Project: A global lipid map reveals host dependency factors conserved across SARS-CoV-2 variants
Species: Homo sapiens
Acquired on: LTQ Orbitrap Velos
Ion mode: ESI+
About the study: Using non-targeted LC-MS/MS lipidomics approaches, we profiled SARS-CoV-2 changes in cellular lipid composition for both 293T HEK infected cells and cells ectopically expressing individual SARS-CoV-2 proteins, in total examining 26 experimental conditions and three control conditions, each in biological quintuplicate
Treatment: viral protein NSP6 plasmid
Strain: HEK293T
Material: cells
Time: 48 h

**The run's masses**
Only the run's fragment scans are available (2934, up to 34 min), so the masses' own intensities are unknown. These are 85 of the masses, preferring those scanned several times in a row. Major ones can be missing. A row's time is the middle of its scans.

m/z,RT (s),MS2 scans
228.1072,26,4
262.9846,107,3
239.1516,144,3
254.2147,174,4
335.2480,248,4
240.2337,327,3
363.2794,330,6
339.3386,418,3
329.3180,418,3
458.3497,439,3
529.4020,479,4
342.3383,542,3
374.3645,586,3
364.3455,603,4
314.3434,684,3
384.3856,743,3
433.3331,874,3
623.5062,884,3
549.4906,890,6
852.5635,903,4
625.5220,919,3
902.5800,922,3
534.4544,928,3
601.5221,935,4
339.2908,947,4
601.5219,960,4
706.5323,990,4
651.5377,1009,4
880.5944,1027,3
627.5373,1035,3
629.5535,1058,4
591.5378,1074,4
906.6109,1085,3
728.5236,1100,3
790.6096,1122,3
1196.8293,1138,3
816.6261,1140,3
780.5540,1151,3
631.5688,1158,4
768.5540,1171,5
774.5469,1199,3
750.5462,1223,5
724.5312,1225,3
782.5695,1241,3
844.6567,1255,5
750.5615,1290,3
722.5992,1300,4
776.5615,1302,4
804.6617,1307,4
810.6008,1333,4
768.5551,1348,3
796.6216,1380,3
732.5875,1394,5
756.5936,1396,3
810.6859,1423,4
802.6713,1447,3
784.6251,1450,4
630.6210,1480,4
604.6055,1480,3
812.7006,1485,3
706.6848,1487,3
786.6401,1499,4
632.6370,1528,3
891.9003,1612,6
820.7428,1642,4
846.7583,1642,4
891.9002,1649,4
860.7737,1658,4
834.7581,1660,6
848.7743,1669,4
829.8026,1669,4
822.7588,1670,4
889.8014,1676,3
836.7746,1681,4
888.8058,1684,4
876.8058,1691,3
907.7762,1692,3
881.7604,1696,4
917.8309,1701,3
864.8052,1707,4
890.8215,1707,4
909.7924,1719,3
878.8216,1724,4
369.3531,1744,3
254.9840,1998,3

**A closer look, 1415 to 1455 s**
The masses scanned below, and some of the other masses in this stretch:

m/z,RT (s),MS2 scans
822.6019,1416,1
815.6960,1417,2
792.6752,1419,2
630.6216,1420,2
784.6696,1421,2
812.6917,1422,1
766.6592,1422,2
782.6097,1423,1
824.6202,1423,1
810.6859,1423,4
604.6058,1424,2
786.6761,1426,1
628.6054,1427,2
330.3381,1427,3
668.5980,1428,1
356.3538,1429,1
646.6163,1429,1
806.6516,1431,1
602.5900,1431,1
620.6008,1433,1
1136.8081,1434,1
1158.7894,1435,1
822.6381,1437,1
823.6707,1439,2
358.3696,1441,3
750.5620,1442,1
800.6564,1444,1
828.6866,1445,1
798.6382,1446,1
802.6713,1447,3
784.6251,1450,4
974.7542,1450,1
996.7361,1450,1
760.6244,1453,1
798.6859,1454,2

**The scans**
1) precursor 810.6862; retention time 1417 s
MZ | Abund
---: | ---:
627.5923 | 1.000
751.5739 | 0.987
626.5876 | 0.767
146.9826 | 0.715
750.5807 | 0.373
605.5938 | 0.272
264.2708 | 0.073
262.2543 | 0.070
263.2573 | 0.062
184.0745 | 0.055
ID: Tentative composition C48H92NO8+.

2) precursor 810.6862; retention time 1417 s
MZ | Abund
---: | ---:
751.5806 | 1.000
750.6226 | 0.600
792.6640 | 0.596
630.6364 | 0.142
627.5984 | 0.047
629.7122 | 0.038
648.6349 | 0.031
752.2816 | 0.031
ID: Tentative composition C48H92NO8+.

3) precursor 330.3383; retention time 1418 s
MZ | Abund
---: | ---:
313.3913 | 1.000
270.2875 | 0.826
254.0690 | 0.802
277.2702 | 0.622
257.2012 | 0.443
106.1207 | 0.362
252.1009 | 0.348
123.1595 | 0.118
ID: Tentative composition C20H44NO2+. Much of the strong signal is not assigned to this ion.

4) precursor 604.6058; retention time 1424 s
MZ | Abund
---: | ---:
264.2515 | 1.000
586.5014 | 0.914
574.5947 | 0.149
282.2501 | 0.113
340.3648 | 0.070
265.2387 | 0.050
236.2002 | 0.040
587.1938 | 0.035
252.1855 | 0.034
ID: The ion is C40H78NO2+. A better scan would help confirm this. Much of the strong signal is not assigned to this ion.

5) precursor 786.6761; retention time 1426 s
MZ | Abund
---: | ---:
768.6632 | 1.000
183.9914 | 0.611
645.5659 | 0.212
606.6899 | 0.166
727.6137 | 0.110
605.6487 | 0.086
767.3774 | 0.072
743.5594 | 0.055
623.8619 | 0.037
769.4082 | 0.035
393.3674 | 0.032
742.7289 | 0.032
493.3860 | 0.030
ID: Tentative composition C46H90NO8+. What was isolated is the M+2 isotope of that ion.

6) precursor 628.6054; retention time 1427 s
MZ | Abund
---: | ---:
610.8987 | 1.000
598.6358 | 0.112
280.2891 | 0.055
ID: The ion is C42H78NO2+. A better scan would help confirm this. Much of the strong signal is not assigned to this ion.

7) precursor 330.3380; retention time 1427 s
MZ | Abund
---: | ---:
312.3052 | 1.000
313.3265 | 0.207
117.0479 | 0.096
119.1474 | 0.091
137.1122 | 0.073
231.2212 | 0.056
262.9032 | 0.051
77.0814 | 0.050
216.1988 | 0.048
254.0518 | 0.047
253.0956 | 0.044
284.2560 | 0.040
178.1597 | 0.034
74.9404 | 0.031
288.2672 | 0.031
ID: The ion is C20H44NO2+.

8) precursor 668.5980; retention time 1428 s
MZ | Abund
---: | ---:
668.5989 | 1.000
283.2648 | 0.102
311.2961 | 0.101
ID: Probably Cer 42:3;O2, C42H79NO3, as [M+Na]+. Another ion of the same compound would help confirm this.
Peak formulas, by exact mass: m/z 283.2648 C18H35O2+; m/z 311.2961 C20H39O2+; m/z 668.5989 precursor

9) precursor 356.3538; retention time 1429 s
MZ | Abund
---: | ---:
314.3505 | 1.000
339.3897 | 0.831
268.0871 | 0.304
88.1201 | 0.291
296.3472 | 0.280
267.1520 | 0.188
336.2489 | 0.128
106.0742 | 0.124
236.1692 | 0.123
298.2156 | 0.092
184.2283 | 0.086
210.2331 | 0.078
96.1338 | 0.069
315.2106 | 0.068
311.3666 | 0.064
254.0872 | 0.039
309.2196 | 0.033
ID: Tentative composition C22H46NO2+. Much of the strong signal is not assigned to this ion.

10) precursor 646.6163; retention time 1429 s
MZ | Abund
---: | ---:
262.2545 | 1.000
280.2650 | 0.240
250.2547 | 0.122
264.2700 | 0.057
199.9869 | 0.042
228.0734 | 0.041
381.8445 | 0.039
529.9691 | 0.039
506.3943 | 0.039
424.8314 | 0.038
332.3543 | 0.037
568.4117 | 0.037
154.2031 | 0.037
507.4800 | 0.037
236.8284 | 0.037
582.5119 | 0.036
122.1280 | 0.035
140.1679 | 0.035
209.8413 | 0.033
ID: Comes out with scan 8, and the two masses fit one molecule, C42H79NO3, as [M+Na]+ there and [M+H]+ here. So this ion is probably C42H80NO3+.
Peak formulas, by exact mass: m/z 250.2547 C17H32N+; m/z 262.2545 C18H32N+; m/z 264.2700 C18H34N+; m/z 280.2650 C18H34NO+

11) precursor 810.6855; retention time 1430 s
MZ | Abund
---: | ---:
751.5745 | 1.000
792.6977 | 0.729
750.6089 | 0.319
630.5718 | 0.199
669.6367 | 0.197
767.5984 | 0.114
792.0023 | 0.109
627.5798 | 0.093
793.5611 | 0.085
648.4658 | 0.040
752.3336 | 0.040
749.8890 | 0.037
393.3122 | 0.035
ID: Tentative composition C48H92NO8+. A better scan would help confirm this. Much of the strong signal is not assigned to this ion.

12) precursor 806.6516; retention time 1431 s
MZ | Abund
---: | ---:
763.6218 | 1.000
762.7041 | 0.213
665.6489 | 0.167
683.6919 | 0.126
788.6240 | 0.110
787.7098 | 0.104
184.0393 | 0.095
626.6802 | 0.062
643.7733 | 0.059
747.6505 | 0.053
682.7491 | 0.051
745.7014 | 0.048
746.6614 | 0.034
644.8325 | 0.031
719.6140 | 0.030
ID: Tentative composition C46H89NNaO8+. Another ion of the same compound would help confirm this.

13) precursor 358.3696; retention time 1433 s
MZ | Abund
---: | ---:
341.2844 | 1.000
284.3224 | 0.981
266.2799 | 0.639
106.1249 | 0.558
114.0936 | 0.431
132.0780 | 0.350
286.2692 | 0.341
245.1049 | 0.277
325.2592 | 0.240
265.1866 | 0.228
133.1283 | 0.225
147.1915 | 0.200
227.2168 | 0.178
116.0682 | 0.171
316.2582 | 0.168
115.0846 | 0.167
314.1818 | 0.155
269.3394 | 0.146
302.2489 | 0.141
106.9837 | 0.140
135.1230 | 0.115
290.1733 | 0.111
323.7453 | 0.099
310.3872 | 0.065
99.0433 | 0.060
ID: Tentative composition C22H48NO2+.

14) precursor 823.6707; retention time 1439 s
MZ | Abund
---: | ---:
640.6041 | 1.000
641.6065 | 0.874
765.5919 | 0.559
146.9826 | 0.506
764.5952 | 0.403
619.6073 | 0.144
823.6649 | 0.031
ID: C46H93N2NaO6P+; most likely C46H93N2O6P as [M+Na]+. No structure assigned. Likely class: Sphingolipids.
Peak formulas, by exact mass: m/z 146.9826 C2H5NaO4P+; m/z 764.5952 C43H84NNaO6P+ (loss of C3H9N); m/z 765.5919 C42H83N2NaO6P+ (loss of C4H10); m/z 823.6649 precursor

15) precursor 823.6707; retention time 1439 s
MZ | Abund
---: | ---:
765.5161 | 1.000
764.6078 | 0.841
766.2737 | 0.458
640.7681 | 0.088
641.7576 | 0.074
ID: The ion is C46H93N2NaO6P+. A better scan would help confirm this. Much of the strong signal is not assigned to this ion.

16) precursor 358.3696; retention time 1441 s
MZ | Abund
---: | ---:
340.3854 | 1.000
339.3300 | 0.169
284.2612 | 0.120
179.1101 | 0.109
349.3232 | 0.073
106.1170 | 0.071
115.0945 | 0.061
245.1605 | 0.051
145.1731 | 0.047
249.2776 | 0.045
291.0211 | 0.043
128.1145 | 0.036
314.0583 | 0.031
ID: Tentative composition C22H48NO2+.

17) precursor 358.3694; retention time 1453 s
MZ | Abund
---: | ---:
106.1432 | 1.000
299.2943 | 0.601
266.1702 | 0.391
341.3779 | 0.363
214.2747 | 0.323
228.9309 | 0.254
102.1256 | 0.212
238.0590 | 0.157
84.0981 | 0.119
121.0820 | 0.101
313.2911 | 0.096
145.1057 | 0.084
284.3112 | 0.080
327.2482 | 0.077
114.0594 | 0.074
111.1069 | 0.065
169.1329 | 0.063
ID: Tentative composition C22H48NO2+.

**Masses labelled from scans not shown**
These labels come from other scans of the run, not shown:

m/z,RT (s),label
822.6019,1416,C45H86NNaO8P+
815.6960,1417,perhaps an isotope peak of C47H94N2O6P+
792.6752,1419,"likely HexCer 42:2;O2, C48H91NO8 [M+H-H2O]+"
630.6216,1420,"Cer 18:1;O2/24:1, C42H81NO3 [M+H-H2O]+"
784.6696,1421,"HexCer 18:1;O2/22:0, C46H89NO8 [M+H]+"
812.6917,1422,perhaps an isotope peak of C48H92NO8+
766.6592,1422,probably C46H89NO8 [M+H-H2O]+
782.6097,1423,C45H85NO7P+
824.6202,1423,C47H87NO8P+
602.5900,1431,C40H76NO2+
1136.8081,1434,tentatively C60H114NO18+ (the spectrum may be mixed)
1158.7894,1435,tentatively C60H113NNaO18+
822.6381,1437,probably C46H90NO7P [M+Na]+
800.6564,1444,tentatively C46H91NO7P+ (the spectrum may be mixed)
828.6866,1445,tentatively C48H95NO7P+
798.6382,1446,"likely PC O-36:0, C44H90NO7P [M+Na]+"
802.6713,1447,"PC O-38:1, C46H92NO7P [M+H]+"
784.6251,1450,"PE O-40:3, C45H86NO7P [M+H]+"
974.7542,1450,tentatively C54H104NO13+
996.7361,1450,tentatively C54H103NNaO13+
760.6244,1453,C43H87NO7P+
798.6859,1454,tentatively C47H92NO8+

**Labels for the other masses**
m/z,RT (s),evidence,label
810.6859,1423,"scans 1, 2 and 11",tentatively C48H92NO8+
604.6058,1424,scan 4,probably C40H78NO2+ (the spectrum may be mixed)
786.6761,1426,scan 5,perhaps an isotope peak of C46H90NO8+
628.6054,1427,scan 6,probably C42H78NO2+ (the spectrum may be mixed)
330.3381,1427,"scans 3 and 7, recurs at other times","tentatively C20H44NO2+ (the spectrum may be mixed) (perhaps background, or a peak's tail)"
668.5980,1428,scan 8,"likely Cer 42:3;O2, C42H79NO3 [M+Na]+"
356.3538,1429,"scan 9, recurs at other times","tentatively C22H46NO2+ (the spectrum may be mixed) (perhaps background, or a peak's tail)"
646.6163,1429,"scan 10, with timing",probably [M+H]+ of the molecule that gives 668.5980 (likely Cer 42:3;O2)
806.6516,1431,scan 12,tentatively C46H89NNaO8+
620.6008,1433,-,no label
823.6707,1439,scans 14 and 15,probably C46H93N2O6P [M+Na]+
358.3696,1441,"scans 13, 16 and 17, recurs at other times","tentatively C22H48NO2+ (perhaps background, or a peak's tail)"
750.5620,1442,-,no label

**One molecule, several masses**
- At 1428 s, 2 masses probably come from one molecule, likely Cer 42:3;O2 (C42H79NO3): 668.5980 [M+Na]+ and 646.6163 [M+H]+.